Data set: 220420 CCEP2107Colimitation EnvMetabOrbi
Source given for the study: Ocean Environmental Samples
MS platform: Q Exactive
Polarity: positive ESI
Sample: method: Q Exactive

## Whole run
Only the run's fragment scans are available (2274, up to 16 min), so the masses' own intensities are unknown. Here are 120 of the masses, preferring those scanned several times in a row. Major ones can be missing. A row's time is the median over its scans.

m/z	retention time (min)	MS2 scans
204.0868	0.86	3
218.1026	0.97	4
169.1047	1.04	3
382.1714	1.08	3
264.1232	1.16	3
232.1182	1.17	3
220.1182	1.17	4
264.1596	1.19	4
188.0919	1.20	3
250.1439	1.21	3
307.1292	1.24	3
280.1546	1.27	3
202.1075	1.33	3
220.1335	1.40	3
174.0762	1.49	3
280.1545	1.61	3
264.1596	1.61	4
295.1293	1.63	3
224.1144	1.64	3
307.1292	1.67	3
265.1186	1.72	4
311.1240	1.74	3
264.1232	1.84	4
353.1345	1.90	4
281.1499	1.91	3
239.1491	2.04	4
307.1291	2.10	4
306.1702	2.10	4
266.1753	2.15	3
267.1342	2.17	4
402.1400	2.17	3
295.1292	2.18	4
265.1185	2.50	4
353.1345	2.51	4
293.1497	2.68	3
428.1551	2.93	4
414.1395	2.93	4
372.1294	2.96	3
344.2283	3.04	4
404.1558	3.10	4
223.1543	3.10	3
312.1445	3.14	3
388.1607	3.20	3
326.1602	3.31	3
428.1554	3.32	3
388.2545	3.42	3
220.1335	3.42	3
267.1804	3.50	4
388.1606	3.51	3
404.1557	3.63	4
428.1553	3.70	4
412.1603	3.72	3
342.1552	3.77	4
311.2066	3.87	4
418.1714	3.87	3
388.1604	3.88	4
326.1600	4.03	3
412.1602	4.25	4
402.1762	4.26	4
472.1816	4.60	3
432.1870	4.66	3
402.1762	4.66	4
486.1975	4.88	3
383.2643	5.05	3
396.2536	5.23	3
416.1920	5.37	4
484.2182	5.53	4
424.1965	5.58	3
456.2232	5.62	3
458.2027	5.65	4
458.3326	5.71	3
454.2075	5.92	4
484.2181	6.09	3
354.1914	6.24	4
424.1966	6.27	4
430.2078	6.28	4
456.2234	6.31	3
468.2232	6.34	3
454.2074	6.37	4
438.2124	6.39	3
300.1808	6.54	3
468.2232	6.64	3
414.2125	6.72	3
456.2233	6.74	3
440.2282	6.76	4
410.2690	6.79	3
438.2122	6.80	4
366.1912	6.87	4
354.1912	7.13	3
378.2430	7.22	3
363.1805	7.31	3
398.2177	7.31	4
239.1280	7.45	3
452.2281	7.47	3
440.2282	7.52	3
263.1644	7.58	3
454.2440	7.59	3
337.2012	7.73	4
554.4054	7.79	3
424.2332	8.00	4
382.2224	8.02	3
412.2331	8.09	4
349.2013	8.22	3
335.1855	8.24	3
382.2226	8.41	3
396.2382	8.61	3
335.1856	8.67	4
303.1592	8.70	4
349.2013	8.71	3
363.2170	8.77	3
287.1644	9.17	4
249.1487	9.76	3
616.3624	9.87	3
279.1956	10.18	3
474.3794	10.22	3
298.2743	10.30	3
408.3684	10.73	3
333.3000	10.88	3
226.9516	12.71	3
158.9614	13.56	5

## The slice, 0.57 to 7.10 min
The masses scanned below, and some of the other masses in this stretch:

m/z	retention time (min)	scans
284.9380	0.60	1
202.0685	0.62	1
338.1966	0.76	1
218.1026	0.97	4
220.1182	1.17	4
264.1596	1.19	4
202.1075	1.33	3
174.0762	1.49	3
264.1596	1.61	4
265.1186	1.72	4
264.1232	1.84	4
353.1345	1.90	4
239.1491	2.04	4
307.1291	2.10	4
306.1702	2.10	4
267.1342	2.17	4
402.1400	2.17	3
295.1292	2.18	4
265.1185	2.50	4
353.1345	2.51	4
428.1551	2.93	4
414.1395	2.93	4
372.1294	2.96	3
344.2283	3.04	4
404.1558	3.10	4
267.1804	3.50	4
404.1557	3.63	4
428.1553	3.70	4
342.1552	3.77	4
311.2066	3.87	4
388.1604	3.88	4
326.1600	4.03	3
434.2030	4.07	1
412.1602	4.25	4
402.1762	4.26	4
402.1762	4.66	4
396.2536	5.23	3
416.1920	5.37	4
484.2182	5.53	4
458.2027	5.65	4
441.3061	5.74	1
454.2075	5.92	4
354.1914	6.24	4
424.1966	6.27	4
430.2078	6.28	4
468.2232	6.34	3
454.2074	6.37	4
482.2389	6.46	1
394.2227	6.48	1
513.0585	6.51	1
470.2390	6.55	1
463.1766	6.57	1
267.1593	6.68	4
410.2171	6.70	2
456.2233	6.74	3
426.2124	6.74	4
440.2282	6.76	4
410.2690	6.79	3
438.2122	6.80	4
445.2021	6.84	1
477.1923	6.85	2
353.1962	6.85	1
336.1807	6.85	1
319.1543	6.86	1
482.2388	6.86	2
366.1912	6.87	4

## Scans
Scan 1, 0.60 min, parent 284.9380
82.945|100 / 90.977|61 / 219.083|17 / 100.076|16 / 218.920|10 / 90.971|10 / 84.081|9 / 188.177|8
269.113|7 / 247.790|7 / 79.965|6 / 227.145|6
Likely inorganic or metal-containing ion. Estimated probability 0.65.

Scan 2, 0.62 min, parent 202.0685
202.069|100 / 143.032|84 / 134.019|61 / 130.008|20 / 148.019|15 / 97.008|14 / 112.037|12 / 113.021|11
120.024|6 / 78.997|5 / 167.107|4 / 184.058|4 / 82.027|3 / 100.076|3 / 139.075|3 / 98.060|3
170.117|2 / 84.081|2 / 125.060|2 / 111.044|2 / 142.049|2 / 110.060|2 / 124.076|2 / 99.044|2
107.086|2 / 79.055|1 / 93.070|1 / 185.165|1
Tentatively Glucosamine, NC1C(O)OC(CO)C(O)C1O (C6H13NO5, [M+Na]+).

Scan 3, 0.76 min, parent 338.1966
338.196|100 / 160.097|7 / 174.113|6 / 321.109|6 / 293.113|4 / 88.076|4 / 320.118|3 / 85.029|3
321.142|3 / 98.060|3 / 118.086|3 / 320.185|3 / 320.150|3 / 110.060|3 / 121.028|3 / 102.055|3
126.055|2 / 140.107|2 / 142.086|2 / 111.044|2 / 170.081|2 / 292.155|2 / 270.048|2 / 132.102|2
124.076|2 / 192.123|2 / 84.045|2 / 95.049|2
Best ion formula, uncertain: C18H28NO5+. Another ion of the same compound would help confirm this. Estimated probability 0.71.
Annotated peaks:
- 338.196 precursor
- 292.155 C16H22NO4+ loss of C2H6O
- 192.123 C8H18NO4+ loss of C10H10O
- 174.113 C8H16NO3+ loss of C10H12O2
- 170.081 C8H12NO3+ loss of C10H16O2
- 160.097 C7H14NO3+ loss of C11H14O2
- 142.086 C7H12NO2+ loss of C11H16O3
- 140.107 C8H14NO+ loss of C10H14O4
- 132.102 C6H14NO2+
- 126.055 C6H8NO2+
- 124.076 C7H10NO+
- 121.028 C7H5O2+
- 118.086 C5H12NO2+
- 111.044 C6H7O2+
- 110.060 C6H8NO+
- 102.055 C4H8NO2+
- 98.060 C5H8NO+
- 95.049 C6H7O+
- 88.076 C4H10NO+
- 85.029 C4H5O2+
- 84.045 C4H6NO+

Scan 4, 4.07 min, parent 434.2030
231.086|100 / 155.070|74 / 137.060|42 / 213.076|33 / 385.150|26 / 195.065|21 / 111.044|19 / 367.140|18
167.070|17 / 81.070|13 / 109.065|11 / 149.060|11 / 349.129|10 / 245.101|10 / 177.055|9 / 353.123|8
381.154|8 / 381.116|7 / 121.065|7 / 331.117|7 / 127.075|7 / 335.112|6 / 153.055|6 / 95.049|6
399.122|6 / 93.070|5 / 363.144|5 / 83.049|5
Likely formula C19H28O10 ([M+NH4]+, ion C19H32NO10+). Estimated probability 0.90.
Annotated peaks:
- 385.150 C18H25O9+
- 381.154 C19H25O8+ loss of 2 H2O + NH3
- 367.140 C18H23O8+
- 363.144 C19H23O7+
- 353.123 C17H21O8+
- 349.129 C18H21O7+
- 335.112 C17H19O7+
- 331.117 C18H19O6+
- 231.086 C10H15O6+
- 213.076 C10H13O5+
- 195.065 C10H11O4+
- 177.055 C10H9O3+
- 167.070 C9H11O3+
- 155.070 C8H11O3+
- 153.055 C8H9O3+
- 149.060 C9H9O2+
- 137.060 C8H9O2+
- 127.075 C7H11O2+
- 121.065 C8H9O+
- 111.044 C6H7O2+
- 109.065 C7H9O+
- 95.049 C6H7O+
- 93.070 C7H9+
- 83.049 C5H7O+
- 81.070 C6H9+

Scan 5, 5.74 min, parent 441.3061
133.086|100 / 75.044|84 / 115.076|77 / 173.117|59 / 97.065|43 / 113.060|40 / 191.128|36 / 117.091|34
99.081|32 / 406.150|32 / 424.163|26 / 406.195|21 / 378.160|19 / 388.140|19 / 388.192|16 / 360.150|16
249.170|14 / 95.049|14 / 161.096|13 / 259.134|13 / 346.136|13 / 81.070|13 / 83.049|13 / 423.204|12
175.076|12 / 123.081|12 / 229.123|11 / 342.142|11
Likely formula C21H44O9 ([M+H]+, ion C21H45O9+). Estimated probability 0.94.
Annotated peaks:
- 249.170 C12H25O5+ loss of C9H20O4
- 229.123 C15H17O2+
- 191.128 C9H19O4+
- 175.076 C11H11O2+
- 173.117 C9H17O3+
- 161.096 C11H13O+
- 133.086 C6H13O3+
- 123.081 C8H11O+
- 117.091 C6H13O2+
- 115.076 C6H11O2+
- 113.060 C6H9O2+
- 99.081 C6H11O+
- 97.065 C6H9O+
- 95.049 C6H7O+
- 83.049 C5H7O+
- 81.070 C6H9+
- 75.044 C3H7O2+

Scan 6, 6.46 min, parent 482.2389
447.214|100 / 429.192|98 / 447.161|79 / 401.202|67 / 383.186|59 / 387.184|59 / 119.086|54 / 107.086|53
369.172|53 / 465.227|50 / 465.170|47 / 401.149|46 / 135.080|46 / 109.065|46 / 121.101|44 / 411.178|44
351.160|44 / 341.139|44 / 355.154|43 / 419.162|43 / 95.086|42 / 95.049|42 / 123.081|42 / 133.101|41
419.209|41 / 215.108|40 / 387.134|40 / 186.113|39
Composition C24H36NO9+; not identified further. Estimated probability 0.99.
Annotated peaks:
- 429.192 C24H29O7+ loss of 2 H2O + NH3
- 383.186 C23H27O5+
- 355.154 C21H23O5+
- 351.160 C22H23O4+
- 215.108 C14H15O2+
- 186.113 C9H16NO3+
- 135.080 C9H11O+
- 133.101 C10H13+
- 123.081 C8H11O+
- 121.101 C9H13+
- 119.086 C9H11+
- 109.065 C7H9O+
- 107.086 C8H11+
- 95.086 C7H11+
- 95.049 C6H7O+

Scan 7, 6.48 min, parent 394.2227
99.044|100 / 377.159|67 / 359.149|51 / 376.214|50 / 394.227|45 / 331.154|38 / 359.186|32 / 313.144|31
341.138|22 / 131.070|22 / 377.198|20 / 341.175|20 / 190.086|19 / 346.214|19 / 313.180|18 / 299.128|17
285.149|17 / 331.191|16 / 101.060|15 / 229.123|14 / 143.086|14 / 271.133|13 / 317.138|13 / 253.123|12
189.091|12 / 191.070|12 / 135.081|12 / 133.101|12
Likely formula C21H28O6 ([M+NH4]+, ion C21H32NO6+). Estimated probability 0.90.
Annotated peaks:
- 394.227 precursor
- 359.186 C21H27O5+ loss of H2O + NH3
- 341.175 C21H25O4+ loss of 2 H2O + NH3
- 331.191 C20H27O4+ loss of CH5NO2
- 331.154 C19H23O5+
- 317.138 C18H21O5+
- 313.180 C20H25O3+
- 313.144 C19H21O4+
- 299.128 C18H19O4+
- 285.149 C18H21O3+
- 229.123 C15H17O2+ loss of C6H15NO4
- 191.070 C11H11O3+
- 190.086 C11H12NO2+
- 189.091 C12H13O2+
- 143.086 C11H11+
- 135.081 C9H11O+
- 133.101 C10H13+
- 131.070 C6H11O3+
- 101.060 C5H9O2+
- 99.044 C5H7O2+

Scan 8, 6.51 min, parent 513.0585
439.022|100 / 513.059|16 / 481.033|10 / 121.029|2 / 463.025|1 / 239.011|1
Precursor loses CH4O to 481.033. Candidate ion formulas, none certain: C24H18O11P+ 0.29.

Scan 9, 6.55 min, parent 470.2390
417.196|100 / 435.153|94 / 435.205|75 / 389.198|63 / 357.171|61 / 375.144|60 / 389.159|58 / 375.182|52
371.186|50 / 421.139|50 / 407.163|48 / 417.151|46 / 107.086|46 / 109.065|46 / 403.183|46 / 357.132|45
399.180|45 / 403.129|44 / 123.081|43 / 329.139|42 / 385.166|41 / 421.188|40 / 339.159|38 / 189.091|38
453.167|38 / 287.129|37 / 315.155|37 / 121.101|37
Composition C23H36NO9+; not identified further.

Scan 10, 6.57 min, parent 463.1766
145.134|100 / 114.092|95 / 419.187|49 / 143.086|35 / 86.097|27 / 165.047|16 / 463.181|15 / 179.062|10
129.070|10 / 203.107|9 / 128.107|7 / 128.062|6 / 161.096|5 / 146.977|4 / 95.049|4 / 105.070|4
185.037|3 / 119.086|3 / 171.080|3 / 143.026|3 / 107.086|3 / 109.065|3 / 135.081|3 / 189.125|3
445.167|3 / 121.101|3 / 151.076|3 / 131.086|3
Precursor loses CO2 to 419.187. Low-mass fragments fit 145.134 C7H17N2O+, 143.086 C11H11+, 129.070 C10H9+, 128.107 C7H14NO+, 114.092 C6H12NO+, 86.097 C5H12N+. Commonly read as 86.097 (leucine or isoleucine immonium), though other structures fit.

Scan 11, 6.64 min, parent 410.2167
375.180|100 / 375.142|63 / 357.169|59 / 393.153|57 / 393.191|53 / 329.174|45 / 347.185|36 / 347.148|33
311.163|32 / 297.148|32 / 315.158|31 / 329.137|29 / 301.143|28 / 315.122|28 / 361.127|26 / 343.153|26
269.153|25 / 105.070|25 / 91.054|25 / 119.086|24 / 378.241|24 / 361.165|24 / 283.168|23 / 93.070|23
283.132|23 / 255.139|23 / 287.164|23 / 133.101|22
Precursor loses NH3 to 393.191, H2O + NH3 to 375.180. Low-mass fragments fit 133.101 C10H13+, 119.086 C9H11+, 105.070 C8H9+, 93.070 C7H9+, 91.054 C7H7+. Commonly read as 91.054 (benzyl or tropylium), though other structures fit.

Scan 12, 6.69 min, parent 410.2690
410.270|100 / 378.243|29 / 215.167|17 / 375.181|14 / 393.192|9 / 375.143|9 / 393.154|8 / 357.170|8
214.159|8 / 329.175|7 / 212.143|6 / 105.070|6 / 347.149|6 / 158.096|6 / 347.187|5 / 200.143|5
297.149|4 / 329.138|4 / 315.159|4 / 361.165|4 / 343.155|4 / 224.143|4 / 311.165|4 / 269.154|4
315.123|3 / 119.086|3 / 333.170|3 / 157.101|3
[M+H]+ of C26H35NO3; a weak lead is COC(=O)C=C1CCC2C3CC=C4C=C(N5CCCC5)CCC4(C)C3C(=O)CC12C or something close to it. Estimated probability 0.51.
Annotated peaks:
- 410.270 precursor
- 378.243 C25H32NO2+ loss of CH4O
- 311.165 C20H23O3+ loss of C6H13N
- 297.149 C19H21O3+ loss of C7H15N
- 269.154 C18H21O2+ loss of C8H15NO
- 224.143 C16H18N+ loss of C10H18O3
- 215.167 C15H21N+•
- 214.159 C15H20N+ loss of C11H16O3
- 212.143 C15H18N+ loss of C11H18O3
- 200.143 C14H18N+
- 158.096 C11H12N+
- 157.101 C12H13+
- 119.086 C9H11+
- 105.070 C8H9+
Candidates for C26H35NO3 [M+H]+, with the chance of each:
- COC(=O)C=C1CCC2C3CC=C4C=C(N5CCCC5)CCC4(C)C3C(=O)CC12C, p=0.16
- something else, p=0.84

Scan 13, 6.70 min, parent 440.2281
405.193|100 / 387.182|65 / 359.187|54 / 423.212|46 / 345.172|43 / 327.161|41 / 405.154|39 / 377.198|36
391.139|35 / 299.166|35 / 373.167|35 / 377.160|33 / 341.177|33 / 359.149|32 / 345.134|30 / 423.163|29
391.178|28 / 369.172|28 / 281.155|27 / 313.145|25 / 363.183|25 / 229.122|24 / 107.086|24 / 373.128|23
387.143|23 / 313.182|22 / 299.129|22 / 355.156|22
Likely formula C22H30O8 ([M+NH4]+, ion C22H34NO8+).

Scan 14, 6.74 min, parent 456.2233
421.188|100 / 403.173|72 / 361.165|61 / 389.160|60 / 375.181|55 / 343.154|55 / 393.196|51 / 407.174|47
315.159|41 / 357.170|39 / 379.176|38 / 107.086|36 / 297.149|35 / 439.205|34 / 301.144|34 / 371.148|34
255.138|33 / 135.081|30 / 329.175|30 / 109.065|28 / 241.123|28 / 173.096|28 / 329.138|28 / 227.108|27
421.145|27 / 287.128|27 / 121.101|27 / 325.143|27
Likely formula C22H30O9 ([M+NH4]+, ion C22H34NO9+). Estimated probability 0.92.
Annotated peaks:
- 389.160 C21H25O7+
- 379.176 C20H27O7+ loss of C2H7NO2
- 375.181 C21H27O6+
- 371.148 C21H23O6+
- 361.165 C20H25O6+
- 357.170 C21H25O5+
- 343.154 C20H23O5+
- 329.175 C20H25O4+
- 329.138 C19H21O5+
- 325.143 C20H21O4+
- 315.159 C19H23O4+
- 297.149 C19H21O3+
- 241.123 C16H17O2+
- 173.096 C12H13O+
- 135.081 C9H11O+
- 121.101 C9H13+
- 109.065 C7H9O+
- 107.086 C8H11+

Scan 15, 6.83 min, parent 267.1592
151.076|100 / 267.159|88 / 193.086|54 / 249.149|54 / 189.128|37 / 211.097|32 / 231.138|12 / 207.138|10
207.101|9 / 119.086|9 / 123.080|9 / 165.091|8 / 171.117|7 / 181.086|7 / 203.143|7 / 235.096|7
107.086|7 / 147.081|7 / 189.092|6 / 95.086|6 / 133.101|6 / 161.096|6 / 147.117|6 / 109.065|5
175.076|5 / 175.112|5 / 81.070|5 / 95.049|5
Likely formula C15H22O4 ([M+H]+, ion C15H23O4+). Estimated probability 0.80.
Annotated peaks:
- 267.159 precursor
- 249.149 C15H21O3+ loss of H2O
- 231.138 C15H19O2+ loss of 2 H2O
- 211.097 C11H15O4+ loss of C4H8
- 207.138 C13H19O2+ loss of C2H4O2
- 207.101 C12H15O3+ loss of C3H8O
- 203.143 C14H19O+ loss of CH2O2 + H2O
- 193.086 C11H13O3+ loss of C4H10O
- 189.128 C13H17O+ loss of C2H6O3
- 189.092 C12H13O2+
- 181.086 C10H13O3+ loss of C5H10O
- 175.112 C12H15O+ loss of C3H8O3
- 171.117 C13H15+
- 165.091 C10H13O2+ loss of C5H10O2
- 161.096 C11H13O+ loss of C4H10O3
- 151.076 C9H11O2+ loss of C6H12O2
- 147.117 C11H15+ loss of C4H8O4
- 147.081 C10H11O+ loss of C5H12O3
- 133.101 C10H13+ loss of C5H10O4
- 123.080 C8H11O+ loss of C7H12O3
- 119.086 C9H11+ loss of C6H12O4
- 109.065 C7H9O+ loss of C8H14O3
- 107.086 C8H11+ loss of C7H12O4
- 95.086 C7H11+ loss of C8H12O4
- 95.049 C6H7O+ loss of C9H16O3
- 81.070 C6H9+ loss of C9H14O4

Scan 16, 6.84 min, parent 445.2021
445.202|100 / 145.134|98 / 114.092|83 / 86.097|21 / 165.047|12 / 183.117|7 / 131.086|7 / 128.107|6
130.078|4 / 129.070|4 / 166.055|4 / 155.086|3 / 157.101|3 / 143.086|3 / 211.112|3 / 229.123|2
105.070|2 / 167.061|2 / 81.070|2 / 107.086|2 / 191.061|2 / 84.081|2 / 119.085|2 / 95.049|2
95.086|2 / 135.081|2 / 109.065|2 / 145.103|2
Low-mass fragments fit 145.134 C7H17N2O+, 131.086 C10H11+, 128.107 C7H14NO+, 114.092 C6H12NO+, 86.097 C5H12N+. Commonly read as 86.097 (leucine or isoleucine immonium), though other structures fit.

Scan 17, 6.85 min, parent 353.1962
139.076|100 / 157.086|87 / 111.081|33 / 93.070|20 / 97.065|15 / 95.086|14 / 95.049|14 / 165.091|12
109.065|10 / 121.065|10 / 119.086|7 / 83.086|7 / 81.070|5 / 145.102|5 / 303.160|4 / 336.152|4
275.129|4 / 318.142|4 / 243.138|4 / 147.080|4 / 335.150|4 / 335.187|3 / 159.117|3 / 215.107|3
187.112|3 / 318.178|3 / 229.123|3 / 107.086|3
Likely formula C19H28O6 ([M+H]+, ion C19H29O6+). Estimated probability 0.95.
Annotated peaks:
- 303.160 C18H23O4+
- 275.129 C16H19O4+
- 165.091 C10H13O2+ loss of C9H16O4
- 157.086 C8H13O3+ loss of C11H16O3
- 139.076 C8H11O2+
- 121.065 C8H9O+
- 119.086 C9H11+
- 111.081 C7H11O+
- 109.065 C7H9O+
- 97.065 C6H9O+
- 95.086 C7H11+
- 95.049 C6H7O+
- 93.070 C7H9+
- 83.086 C6H11+
- 81.070 C6H9+

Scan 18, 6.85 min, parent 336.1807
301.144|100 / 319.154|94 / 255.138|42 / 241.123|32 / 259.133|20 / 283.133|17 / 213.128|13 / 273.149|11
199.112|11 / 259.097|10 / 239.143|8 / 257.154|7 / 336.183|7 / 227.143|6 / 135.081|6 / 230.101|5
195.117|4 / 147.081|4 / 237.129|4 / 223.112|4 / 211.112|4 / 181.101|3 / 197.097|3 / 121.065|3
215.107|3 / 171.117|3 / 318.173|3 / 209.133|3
Likely formula C18H22O5 ([M+NH4]+, ion C18H26NO5+). Estimated probability 0.99.
Annotated peaks:
- 336.183 precursor
- 319.154 C18H23O5+ loss of NH3
- 301.144 C18H21O4+ loss of H2O + NH3
- 283.133 C18H19O3+ loss of 2 H2O + NH3
- 273.149 C17H21O3+ loss of CH5NO2
- 259.133 C16H19O3+ loss of C2H7NO2
- 259.097 C15H15O4+
- 257.154 C17H21O2+ loss of CH5NO3
- 255.138 C17H19O2+
- 241.123 C16H17O2+
- 239.143 C17H19O+
- 227.143 C16H19O+ loss of C2H7NO4
- 213.128 C15H17O+ loss of C3H9NO4
- 199.112 C14H15O+ loss of C4H11NO4
- 195.117 C15H15+
- 147.081 C10H11O+ loss of C8H15NO4
- 135.081 C9H11O+

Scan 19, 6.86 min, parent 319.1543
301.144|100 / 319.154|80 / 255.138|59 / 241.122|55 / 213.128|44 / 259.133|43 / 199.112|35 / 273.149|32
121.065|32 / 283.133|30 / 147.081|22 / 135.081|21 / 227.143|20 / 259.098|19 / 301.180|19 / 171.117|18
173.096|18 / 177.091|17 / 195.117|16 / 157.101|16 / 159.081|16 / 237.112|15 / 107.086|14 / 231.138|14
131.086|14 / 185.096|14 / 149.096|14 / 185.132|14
Appears at about the same time as scan 18, and the two masses fit one molecule, C18H22O5, as [M+NH4]+ there and [M+H]+ here. So this ion is probably C18H23O5+.
Annotated peaks:
- 319.154 precursor
- 301.144 C18H21O4+ loss of H2O
- 283.133 C18H19O3+ loss of 2 H2O
- 273.149 C17H21O3+ loss of CH2O2
- 259.133 C16H19O3+ loss of C2H4O2
- 259.098 C15H15O4+ loss of C3H8O
- 255.138 C17H19O2+ loss of CH2O2 + H2O
- 241.122 C16H17O2+ loss of C2H6O3
- 237.112 C13H17O4+ loss of C5H6O
- 231.138 C15H19O2+ loss of C3H4O3
- 227.143 C16H19O+ loss of C2H4O4
- 213.128 C15H17O+ loss of C3H6O4
- 199.112 C14H15O+ loss of C4H8O4
- 195.117 C15H15+ loss of C3H8O5
- 185.132 C14H17+ loss of C4H6O5
- 185.096 C13H13O+ loss of C5H10O4
- 177.091 C11H13O2+ loss of C7H10O3
- 173.096 C12H13O+ loss of C6H10O4
- 171.117 C13H15+ loss of C5H8O5
- 159.081 C11H11O+ loss of C7H12O4
- 157.101 C12H13+ loss of C6H10O5
- 149.096 C10H13O+ loss of C8H10O4
- 147.081 C10H11O+ loss of C8H12O4
- 135.081 C9H11O+ loss of C9H12O4
- 131.086 C10H11+ loss of C8H12O5
- 121.065 C8H9O+ loss of C10H14O4
- 107.086 C8H11+

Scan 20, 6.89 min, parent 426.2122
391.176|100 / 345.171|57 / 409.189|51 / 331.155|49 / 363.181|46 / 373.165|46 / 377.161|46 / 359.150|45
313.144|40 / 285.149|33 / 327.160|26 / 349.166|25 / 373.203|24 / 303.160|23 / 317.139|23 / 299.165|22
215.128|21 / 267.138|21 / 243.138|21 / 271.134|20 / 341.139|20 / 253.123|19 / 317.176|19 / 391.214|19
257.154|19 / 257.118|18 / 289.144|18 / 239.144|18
Likely formula C21H28O8 ([M+NH4]+, ion C21H32NO8+). Estimated probability 0.97.
Annotated peaks:
- 391.176 C21H27O7+ loss of H2O + NH3
- 377.161 C20H25O7+
- 373.165 C21H25O6+ loss of 2 H2O + NH3
- 363.181 C20H27O6+ loss of CH5NO2
- 359.150 C20H23O6+
- 349.166 C19H25O6+ loss of C2H7NO2
- 345.171 C20H25O5+
- 341.139 C20H21O5+
- 331.155 C19H23O5+
- 327.160 C20H23O4+
- 317.176 C19H25O4+ loss of C2H7NO4
- 317.139 C18H21O5+
- 313.144 C19H21O4+
- 303.160 C18H23O4+ loss of C3H9NO4
- 299.165 C19H23O3+
- 289.144 C17H21O4+ loss of C4H11NO4
- 285.149 C18H21O3+
- 267.138 C18H19O2+
- 257.154 C17H21O2+ loss of C4H11NO6
- 243.138 C16H19O2+ loss of C5H13NO6
- 215.128 C11H19O4+

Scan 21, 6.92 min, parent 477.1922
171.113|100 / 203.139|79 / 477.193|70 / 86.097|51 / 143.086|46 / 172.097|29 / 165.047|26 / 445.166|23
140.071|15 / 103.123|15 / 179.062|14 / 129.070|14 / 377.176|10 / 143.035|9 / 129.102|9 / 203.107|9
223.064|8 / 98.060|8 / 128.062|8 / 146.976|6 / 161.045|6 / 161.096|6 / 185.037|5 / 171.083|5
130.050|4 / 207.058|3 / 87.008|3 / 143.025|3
Best ion formula, uncertain: C22H35Cl2N2O5+. Estimated probability 0.69.
Annotated peaks:
- 477.193 precursor
- 445.166 C21H31Cl2N2O4+ loss of CH4O
- 377.176 C18H31Cl2N2O2+ loss of C4H4O3
- 223.064 C11H12ClN2O+
- 203.139 C9H19N2O3+
- 203.107 C13H15O2+
- 185.037 C9H10ClO2+
- 179.062 C11H12Cl+
- 172.097 C8H14NO3+
- 171.113 C8H15N2O2+
- 165.047 C10H10Cl+
- 161.096 C11H13O+
- 161.045 C6H9O5+
- 146.976 C6H5Cl2+
- 143.086 C11H11+
- 143.035 C6H7O4+
- 140.071 C7H10NO2+
- 129.102 C6H13N2O+
- 129.070 C10H9+
- 103.123 C5H15N2+
- 98.060 C5H8NO+
- 86.097 C5H12N+

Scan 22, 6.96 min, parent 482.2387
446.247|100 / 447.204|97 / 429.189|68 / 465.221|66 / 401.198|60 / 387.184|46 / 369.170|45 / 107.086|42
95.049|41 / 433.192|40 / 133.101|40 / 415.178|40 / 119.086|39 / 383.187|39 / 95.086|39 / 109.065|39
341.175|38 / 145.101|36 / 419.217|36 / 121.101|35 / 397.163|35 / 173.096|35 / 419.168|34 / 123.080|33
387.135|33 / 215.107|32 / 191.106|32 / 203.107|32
Likely formula C24H32O9 ([M+NH4]+, ion C24H36NO9+). Estimated probability 0.94.
Annotated peaks:
- 369.170 C22H25O5+
- 341.175 C21H25O4+
- 215.107 C14H15O2+
- 203.107 C13H15O2+
- 191.106 C12H15O2+
- 173.096 C12H13O+
- 133.101 C10H13+
- 123.080 C8H11O+
- 121.101 C9H13+
- 119.086 C9H11+
- 109.065 C7H9O+
- 107.086 C8H11+
- 95.086 C7H11+
- 95.049 C6H7O+

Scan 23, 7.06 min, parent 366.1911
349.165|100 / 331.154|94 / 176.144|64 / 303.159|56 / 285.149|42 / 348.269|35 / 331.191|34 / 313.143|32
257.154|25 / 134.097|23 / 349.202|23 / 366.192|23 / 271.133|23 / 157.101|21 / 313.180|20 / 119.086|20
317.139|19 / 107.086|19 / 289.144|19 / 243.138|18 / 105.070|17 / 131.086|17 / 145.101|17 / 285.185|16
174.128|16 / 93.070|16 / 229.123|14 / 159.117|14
Composition C19H28NO6+; not identified further. Estimated probability 1.00.
Annotated peaks:
- 366.192 precursor
- 349.165 C19H25O6+ loss of NH3
- 331.154 C19H23O5+ loss of H2O + NH3
- 317.139 C18H21O5+
- 313.143 C19H21O4+ loss of 2 H2O + NH3
- 303.159 C18H23O4+ loss of CH5NO2
- 289.144 C17H21O4+ loss of C2H7NO2
- 285.149 C18H21O3+
- 271.133 C17H19O3+
- 257.154 C17H21O2+ loss of C2H7NO4
- 243.138 C16H19O2+ loss of C3H9NO4
- 229.123 C15H17O2+ loss of C4H11NO4
- 176.144 C12H18N+ loss of C7H10O6
- 174.128 C12H16N+ loss of C7H12O6
- 159.117 C12H15+
- 157.101 C12H13+
- 131.086 C10H11+
- 119.086 C9H11+
- 107.086 C8H11+
- 105.070 C8H9+
- 93.070 C7H9+

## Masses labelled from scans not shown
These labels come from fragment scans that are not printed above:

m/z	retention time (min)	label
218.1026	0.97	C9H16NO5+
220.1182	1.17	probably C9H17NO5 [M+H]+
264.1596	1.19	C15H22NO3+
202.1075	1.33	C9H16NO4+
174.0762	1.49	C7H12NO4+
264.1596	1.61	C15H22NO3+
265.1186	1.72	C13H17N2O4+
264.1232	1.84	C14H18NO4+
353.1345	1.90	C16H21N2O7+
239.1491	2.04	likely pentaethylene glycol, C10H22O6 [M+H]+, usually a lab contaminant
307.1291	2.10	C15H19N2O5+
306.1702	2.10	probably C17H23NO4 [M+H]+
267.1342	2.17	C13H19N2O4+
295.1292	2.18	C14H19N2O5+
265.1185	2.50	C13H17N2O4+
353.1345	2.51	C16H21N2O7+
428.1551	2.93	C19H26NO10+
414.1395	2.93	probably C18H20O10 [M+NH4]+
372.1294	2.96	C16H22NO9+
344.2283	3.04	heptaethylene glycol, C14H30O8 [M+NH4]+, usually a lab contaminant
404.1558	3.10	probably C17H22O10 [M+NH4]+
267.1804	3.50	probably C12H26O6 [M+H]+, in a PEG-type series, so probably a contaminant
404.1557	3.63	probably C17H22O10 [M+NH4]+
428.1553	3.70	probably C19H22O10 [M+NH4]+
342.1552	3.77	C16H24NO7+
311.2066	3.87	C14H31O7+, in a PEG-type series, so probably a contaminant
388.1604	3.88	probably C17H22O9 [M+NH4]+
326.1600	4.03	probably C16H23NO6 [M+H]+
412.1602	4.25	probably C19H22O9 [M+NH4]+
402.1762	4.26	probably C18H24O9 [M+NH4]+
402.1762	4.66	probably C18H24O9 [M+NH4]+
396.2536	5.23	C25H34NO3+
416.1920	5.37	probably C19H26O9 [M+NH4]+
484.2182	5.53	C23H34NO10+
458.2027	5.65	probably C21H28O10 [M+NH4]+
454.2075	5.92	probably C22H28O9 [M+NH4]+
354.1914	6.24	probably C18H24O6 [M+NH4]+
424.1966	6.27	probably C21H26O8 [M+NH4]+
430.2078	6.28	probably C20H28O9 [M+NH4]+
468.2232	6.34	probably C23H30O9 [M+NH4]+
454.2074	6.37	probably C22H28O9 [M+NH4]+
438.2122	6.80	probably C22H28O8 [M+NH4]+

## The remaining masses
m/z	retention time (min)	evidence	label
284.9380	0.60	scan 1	probably an inorganic or metal-containing ion
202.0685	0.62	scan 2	tentatively Glucosamine, C6H13NO5 [M+Na]+
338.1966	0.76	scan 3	tentatively C18H28NO5+
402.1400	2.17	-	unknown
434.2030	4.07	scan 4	probably C19H28O10 [M+NH4]+
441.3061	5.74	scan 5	probably C21H44O9 [M+H]+
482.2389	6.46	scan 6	C24H36NO9+
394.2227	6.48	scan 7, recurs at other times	probably C21H28O6 [M+NH4]+ (perhaps background, or a peak's tail)
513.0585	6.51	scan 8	unknown
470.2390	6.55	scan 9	probably C23H36NO9+
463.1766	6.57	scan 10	unknown
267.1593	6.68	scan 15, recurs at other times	probably C15H22O4 [M+H]+ (perhaps background, or a peak's tail)
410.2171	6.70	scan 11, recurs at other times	unknown (perhaps background, or a peak's tail)
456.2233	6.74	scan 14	probably C22H30O9 [M+NH4]+
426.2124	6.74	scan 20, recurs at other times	probably C21H28O8 [M+NH4]+ (perhaps background, or a peak's tail)
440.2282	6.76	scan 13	probably C22H30O8 [M+NH4]+
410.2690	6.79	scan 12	tentatively COC(=O)C=C1CCC2C3CC=C4C=C(N5CCCC5)CCC4(C)C3C(=O)CC12C or an isomer, C26H35NO3 [M+H]+
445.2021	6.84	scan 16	unknown
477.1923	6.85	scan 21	tentatively C22H35Cl2N2O5+
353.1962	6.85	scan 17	probably C19H28O6 [M+H]+
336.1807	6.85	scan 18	probably C18H22O5 [M+NH4]+
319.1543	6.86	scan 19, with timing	probably [M+H]+ of the molecule that gives 336.1807 (C18H22O5)
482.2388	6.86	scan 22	probably C24H32O9 [M+NH4]+
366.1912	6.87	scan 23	C19H28NO6+

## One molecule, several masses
- At 6.85 min, 2 masses probably come from one molecule, C18H22O5: 336.1807 [M+NH4]+ and 319.1543 [M+H]+.